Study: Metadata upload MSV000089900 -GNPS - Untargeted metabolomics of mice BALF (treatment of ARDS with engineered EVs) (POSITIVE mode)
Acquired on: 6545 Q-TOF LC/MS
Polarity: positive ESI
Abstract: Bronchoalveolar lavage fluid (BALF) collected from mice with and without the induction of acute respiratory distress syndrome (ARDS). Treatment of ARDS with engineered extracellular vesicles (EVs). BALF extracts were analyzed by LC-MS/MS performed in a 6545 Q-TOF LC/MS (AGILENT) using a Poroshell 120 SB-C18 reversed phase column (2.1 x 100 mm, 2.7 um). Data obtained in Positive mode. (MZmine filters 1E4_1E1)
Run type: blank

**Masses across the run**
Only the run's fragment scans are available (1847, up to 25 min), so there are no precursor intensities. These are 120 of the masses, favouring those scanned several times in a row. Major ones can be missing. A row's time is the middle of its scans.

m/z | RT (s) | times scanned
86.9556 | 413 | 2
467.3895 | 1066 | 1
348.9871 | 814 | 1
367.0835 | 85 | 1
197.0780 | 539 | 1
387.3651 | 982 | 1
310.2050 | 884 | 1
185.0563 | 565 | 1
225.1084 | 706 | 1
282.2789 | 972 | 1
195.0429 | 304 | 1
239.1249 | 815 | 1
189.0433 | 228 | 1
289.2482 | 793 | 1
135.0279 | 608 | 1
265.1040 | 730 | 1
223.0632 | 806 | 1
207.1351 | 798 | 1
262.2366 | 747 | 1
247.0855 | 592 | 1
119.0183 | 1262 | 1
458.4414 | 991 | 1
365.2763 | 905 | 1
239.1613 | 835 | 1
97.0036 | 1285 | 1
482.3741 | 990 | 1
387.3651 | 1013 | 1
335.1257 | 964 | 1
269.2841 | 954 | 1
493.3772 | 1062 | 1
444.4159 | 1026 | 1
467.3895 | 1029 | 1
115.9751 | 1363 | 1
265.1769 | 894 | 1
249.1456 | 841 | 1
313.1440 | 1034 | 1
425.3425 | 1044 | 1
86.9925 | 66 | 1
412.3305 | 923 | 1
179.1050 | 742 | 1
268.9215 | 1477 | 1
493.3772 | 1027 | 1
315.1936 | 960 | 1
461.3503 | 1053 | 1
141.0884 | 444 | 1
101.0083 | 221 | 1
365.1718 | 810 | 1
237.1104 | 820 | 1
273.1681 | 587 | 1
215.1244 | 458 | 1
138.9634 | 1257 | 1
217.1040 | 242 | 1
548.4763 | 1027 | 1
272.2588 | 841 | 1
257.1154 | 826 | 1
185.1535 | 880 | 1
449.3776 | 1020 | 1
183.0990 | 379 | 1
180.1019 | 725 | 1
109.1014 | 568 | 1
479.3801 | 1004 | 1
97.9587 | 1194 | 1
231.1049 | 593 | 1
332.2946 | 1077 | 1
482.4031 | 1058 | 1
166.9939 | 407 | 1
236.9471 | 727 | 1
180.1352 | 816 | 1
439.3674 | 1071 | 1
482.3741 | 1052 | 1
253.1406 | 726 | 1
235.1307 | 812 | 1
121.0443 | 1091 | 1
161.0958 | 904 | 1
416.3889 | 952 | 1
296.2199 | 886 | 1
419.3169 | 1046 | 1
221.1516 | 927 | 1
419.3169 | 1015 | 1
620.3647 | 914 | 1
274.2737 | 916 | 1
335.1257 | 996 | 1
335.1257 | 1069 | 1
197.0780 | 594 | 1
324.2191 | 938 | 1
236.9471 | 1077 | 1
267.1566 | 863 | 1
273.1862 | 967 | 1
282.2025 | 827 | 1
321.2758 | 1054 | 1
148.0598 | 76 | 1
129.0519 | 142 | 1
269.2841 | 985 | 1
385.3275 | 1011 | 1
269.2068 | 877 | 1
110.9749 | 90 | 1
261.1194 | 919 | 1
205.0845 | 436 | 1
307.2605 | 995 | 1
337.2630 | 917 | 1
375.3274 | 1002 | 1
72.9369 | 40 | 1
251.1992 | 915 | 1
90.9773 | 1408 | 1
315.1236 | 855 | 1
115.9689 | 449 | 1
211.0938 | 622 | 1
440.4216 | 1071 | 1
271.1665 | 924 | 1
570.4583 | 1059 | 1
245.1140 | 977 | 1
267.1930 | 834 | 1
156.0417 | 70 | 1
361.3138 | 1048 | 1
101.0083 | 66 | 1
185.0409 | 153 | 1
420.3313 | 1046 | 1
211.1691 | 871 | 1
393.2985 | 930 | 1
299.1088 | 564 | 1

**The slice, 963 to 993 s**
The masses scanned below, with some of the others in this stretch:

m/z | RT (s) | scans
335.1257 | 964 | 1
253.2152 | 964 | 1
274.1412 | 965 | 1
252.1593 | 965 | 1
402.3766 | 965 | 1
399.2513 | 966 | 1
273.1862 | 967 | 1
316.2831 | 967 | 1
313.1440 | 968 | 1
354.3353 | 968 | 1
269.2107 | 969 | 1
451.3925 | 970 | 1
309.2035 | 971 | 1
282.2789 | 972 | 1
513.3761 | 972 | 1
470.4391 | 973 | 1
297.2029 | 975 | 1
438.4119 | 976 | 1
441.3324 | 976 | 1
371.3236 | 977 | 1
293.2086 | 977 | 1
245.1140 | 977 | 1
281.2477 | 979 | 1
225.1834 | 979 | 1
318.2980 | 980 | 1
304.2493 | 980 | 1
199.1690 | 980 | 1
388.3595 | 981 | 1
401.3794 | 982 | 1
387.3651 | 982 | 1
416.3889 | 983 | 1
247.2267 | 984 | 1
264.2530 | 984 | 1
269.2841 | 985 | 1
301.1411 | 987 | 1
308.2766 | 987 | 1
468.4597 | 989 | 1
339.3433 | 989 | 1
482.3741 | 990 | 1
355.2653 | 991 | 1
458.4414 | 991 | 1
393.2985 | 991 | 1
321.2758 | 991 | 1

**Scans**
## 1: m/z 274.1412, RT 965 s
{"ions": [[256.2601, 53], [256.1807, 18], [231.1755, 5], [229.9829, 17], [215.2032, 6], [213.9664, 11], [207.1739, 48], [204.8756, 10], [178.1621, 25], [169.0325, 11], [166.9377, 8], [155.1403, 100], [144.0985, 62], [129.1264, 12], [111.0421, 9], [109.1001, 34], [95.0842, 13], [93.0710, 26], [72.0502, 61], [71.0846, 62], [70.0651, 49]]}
Formula: undetermined. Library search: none.

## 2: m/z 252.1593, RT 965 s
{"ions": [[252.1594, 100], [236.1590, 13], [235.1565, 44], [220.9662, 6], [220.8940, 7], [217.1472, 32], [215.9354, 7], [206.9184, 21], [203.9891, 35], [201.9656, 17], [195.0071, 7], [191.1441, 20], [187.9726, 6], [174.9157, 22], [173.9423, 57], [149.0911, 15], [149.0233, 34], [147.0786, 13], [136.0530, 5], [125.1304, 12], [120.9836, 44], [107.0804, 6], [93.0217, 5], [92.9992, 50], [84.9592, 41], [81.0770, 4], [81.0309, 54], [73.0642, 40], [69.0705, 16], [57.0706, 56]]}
Formula: undetermined. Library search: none.

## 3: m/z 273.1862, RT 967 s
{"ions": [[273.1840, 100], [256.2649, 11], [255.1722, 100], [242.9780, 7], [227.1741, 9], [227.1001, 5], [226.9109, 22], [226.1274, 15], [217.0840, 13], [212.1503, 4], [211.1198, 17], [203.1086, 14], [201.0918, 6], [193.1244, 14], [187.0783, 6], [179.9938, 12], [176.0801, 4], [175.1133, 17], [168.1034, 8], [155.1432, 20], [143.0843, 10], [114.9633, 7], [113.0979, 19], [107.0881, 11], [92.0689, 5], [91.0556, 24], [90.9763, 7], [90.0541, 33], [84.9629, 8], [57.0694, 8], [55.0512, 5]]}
Ion formula probably C18H25O2+. (p = 0.73).
Peak assignments: 273.1840: C18H25O2+ (precursor) | 255.1722: C18H23O+ | 203.1086: C13H15O2+ | 201.0918: C13H13O2+ | 193.1244: C12H17O2+ | 175.1133: C12H15O+ | 155.1432: C10H19O+ | 143.0843: C11H11+ | 113.0979: C7H13O+ | 91.0556: C7H7+ | 57.0694: C4H9+

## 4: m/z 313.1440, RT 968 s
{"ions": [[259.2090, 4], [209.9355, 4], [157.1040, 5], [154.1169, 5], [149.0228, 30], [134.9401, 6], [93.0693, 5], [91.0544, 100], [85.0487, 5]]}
[M+H]+ of C19H20O4; probably Benzyl butyl phthalate, CCCCOC(=O)c1ccccc1C(=O)OCc1ccccc1 or a near isomer. (p = 0.87). Class: Benzene and substituted derivatives.
Peak assignments: 149.0228: C8H5O3+ | 93.0693: C7H9+ | 91.0544: C7H7+

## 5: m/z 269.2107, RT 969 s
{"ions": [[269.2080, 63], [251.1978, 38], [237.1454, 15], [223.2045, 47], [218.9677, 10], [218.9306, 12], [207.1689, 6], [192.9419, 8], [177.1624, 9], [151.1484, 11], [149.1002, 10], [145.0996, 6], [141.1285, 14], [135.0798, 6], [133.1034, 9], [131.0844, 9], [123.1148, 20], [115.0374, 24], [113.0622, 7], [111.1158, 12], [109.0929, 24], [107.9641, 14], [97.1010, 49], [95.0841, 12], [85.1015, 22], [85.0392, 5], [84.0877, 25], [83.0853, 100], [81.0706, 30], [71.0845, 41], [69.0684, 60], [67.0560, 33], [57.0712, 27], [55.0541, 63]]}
Ion formula probably C16H29O3+. (p = 0.84).
Peak assignments: 269.2080: C16H29O3+ (precursor) | 251.1978: C16H27O2+ | 223.2045: C15H27O+ | 177.1624: C13H21+ | 151.1484: C11H19+ | 145.0996: C11H13+ | 141.1285: C9H17O+ | 135.0798: C9H11O+ | 131.0844: C10H11+ | 115.0374: C5H7O3+ | 111.1158: C8H15+ | 97.1010: C7H13+ | 95.0841: C7H11+ | 85.1015: C6H13+ | 83.0853: C6H11+ | 81.0706: C6H9+ | 71.0845: C5H11+ | 69.0684: C5H9+ | 67.0560: C5H7+ | 57.0712: C4H9+ | 55.0541: C4H7+

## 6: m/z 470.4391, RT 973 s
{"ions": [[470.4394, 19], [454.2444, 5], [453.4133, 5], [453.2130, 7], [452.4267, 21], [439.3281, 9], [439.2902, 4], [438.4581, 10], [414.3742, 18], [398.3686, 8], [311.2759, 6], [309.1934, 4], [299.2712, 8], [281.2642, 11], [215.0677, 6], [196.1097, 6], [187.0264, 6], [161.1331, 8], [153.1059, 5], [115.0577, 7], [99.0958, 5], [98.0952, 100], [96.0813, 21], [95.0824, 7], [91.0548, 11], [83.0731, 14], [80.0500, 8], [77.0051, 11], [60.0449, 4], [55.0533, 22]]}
Losses from the precursor: H2O to 452.4267, C4H8 to 414.3742. Formula candidates: C32H56NO+ 0.86; C29H60NOS+ 0.13. If right, neutral C32H55NO, [M+H]+. Assuming C32H56NO+: fragments: 453.4133 C32H53O+, 452.4267 C32H54N+, 414.3742 C28H48NO+, 311.2759 C23H35+, 299.2712 C22H35+, 161.1331 C12H17+, 98.0952 C6H12N+, 96.0813 C6H10N+, 91.0548 C7H7+, 80.0500 C5H6N+, 60.0449 C2H6NO+, 55.0533 C4H7+. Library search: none.

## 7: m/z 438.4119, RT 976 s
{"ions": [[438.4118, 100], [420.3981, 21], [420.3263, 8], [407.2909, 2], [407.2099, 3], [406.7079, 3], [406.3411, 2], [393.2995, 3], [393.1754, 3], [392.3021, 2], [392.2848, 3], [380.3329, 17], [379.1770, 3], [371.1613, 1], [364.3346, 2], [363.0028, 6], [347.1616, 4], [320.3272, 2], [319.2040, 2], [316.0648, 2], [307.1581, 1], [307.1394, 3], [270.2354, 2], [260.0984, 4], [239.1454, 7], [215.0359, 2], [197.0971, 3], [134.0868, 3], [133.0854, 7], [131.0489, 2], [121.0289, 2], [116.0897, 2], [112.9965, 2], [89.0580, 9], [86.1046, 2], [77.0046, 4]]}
Losses from the precursor: H2O to 420.3981. Formula: undetermined. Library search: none.

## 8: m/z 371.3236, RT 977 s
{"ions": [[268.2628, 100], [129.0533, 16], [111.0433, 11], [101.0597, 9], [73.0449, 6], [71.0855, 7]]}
Ion formula C21H43N2O3+; adduct and structure open. (p = 1.00). Class: Carboxylic acids and derivatives.
Peak assignments: 268.2628: C17H34NO+ | 129.0533: C6H9O3+ | 111.0433: C6H7O2+ | 101.0597: C5H9O2+ | 71.0855: C5H11+

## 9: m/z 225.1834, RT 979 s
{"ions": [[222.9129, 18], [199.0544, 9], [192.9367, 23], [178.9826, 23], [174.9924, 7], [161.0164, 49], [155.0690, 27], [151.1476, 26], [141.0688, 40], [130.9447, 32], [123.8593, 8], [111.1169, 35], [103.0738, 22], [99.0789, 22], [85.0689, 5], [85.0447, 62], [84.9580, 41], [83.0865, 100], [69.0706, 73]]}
Formula: undetermined. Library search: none.

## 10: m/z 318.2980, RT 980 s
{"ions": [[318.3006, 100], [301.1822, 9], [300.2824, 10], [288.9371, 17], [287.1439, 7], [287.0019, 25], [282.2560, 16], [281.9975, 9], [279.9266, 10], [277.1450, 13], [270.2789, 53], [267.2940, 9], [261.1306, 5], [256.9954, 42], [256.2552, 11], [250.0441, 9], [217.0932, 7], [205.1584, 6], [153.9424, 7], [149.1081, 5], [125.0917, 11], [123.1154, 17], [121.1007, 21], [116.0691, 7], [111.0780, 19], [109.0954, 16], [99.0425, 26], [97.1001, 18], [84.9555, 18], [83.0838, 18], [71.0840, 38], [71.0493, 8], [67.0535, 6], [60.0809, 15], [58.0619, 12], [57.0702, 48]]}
Formula: undetermined. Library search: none.

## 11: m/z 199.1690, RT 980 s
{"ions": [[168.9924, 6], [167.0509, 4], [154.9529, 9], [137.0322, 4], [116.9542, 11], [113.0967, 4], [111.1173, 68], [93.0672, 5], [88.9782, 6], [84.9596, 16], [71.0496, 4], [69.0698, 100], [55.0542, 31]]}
Ion formula C12H23O2+; adduct and structure open. (p = 1.00).
Peak assignments: 113.0967: C7H13O+ | 111.1173: C8H15+ | 71.0496: C4H7O+ | 69.0698: C5H9+ | 55.0542: C4H7+
Possible structures (probability): CC(C)C(=O)OCC(C)(C)C(O)C(C)C as [M+H-H2O]+ 16% | (1-hydroxy-2,2,4-trimethylpentan-3-yl) 2-methylpropanoate, CC(C)C(=O)OC(C(C)C)C(C)(C)CO as [M+H-H2O]+ 7% | [(Z)-oct-5-enyl] 2-methylpropanoate, CCC=CCCCCOC(=O)C(C)C as [M+H]+ 4% | other 73%

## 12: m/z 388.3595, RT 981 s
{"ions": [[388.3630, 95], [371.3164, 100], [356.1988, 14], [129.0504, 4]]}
Formula candidates: C26H46NO+ 0.30. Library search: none.

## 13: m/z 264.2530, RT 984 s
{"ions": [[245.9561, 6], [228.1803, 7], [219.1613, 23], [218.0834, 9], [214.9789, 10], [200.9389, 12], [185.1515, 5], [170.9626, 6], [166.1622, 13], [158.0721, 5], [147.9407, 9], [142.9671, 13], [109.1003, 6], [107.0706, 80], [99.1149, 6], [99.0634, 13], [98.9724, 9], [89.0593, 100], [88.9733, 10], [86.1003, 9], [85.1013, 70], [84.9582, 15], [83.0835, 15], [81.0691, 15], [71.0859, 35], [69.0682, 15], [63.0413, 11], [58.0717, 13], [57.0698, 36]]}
Ion formula C14H34NO3+; adduct and structure open. (p = 0.91).
Peak assignments: 109.1003: C8H13+ | 107.0706: C4H11O3+ | 85.1013: C6H13+ | 81.0691: C6H9+ | 71.0859: C5H11+ | 69.0682: C5H9+ | 57.0698: C4H9+

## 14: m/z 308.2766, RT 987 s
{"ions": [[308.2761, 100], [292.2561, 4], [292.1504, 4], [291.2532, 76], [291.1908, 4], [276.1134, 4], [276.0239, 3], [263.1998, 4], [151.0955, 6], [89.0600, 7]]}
Likely formula C16H34O4 ([M+NH4]+, ion C16H38NO4+). A better scan would help confirm this. (p = 0.77).
Peak assignments: 308.2761: C16H38NO4+ (precursor) | 291.2532: C16H35O4+ | 151.0955: C6H15O4+
Possible structures for C16H34O4 [M+NH4]+ (probability): 2-[2-(2-decoxyethoxy)ethoxy]ethanol, CCCCCCCCCCOCCOCCOCCO 34% | other 66%

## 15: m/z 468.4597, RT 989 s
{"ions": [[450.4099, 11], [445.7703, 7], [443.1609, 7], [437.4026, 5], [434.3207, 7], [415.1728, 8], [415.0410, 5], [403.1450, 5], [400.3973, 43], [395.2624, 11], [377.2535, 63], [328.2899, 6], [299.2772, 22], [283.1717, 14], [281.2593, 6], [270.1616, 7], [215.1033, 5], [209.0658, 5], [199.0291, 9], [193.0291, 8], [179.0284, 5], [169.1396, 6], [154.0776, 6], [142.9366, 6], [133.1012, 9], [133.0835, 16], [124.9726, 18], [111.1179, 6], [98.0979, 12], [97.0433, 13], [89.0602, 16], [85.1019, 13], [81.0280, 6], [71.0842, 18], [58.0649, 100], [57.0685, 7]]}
Losses from the precursor: C5H8 to 400.3973. Formula: undetermined. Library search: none.

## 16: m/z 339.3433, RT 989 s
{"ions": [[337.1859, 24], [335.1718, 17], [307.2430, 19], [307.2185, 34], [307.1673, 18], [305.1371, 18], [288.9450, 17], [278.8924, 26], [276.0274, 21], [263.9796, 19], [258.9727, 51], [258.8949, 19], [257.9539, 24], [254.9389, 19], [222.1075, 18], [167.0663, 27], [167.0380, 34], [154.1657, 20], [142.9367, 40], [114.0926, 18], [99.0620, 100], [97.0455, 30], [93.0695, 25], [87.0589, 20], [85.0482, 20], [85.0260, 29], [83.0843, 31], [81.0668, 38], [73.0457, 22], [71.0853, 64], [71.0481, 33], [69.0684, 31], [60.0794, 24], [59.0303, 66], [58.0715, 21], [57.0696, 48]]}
Formula: undetermined. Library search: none.

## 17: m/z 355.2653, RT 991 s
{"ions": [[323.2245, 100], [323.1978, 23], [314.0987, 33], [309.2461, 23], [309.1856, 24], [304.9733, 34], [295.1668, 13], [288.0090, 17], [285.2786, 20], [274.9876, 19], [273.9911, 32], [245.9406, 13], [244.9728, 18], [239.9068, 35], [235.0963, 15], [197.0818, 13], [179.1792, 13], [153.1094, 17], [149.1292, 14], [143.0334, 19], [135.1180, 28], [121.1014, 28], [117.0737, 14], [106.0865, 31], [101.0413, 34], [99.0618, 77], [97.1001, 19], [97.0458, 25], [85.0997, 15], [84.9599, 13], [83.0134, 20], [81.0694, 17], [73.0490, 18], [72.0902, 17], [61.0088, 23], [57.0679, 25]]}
Formula: undetermined. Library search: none.

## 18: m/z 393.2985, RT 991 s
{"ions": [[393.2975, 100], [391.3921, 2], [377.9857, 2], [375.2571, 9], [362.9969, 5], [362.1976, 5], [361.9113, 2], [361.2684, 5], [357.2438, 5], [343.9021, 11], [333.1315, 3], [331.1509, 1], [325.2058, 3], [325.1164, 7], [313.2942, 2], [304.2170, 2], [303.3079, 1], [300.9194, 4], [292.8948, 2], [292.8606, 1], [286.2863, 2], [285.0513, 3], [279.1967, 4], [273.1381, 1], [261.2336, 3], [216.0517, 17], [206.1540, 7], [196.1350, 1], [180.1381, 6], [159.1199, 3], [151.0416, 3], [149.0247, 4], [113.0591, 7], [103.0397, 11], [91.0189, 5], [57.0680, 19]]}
Losses from the precursor: CH4O to 361.2684. Formula: undetermined. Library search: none.

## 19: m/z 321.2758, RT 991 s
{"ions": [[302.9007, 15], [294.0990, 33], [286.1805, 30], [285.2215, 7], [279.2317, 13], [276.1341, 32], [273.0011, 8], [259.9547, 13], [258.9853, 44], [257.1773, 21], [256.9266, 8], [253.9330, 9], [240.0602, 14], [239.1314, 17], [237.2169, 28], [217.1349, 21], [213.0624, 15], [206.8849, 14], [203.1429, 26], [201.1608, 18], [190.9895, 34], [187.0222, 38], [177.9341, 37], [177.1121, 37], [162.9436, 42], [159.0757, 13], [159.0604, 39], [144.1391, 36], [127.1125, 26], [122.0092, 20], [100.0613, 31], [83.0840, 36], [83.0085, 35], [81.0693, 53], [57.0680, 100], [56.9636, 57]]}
Formula: undetermined. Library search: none.

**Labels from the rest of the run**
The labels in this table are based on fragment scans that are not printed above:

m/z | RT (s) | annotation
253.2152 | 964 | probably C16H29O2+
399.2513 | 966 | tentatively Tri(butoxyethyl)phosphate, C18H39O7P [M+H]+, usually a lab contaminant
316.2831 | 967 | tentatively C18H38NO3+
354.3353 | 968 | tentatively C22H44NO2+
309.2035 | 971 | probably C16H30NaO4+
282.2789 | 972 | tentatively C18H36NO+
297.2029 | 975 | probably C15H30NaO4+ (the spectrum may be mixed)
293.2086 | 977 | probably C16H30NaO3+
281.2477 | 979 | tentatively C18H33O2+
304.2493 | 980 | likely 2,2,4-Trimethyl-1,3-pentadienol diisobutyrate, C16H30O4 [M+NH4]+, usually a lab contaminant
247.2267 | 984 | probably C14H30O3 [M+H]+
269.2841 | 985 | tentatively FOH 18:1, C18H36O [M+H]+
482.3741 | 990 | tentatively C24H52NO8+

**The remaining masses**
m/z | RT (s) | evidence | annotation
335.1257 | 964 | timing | probably [M+Na]+ of the molecule that gives 313.1440 (likely Benzyl butyl phthalate or an isomer), usually a lab contaminant
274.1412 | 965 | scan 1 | unassigned
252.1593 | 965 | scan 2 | unassigned
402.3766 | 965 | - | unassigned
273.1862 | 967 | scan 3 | tentatively C18H25O2+
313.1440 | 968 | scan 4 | likely Benzyl butyl phthalate or an isomer, C19H20O4 [M+H]+, usually a lab contaminant
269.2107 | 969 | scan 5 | tentatively C16H29O3+
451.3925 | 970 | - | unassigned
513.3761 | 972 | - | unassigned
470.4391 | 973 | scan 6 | unassigned
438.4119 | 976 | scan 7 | unassigned
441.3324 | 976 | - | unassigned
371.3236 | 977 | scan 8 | C21H43N2O3+
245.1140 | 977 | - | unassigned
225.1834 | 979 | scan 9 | unassigned
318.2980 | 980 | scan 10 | unassigned
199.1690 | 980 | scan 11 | C12H23O2+
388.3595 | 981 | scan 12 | unassigned
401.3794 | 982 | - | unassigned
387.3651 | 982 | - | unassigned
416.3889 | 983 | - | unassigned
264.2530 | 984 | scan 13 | C14H34NO3+
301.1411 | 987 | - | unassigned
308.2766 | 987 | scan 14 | probably C16H34O4 [M+NH4]+
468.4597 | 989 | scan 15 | unassigned
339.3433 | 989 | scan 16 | unassigned
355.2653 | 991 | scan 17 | unassigned
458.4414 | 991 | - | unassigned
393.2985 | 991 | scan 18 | unassigned
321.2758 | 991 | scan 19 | unassigned

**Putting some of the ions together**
- At 968 s, 2 masses probably come from one molecule, likely Benzyl butyl phthalate or an isomer (C19H20O4), usually a lab contaminant: 313.1440 [M+H]+ and 335.1257 [M+Na]+.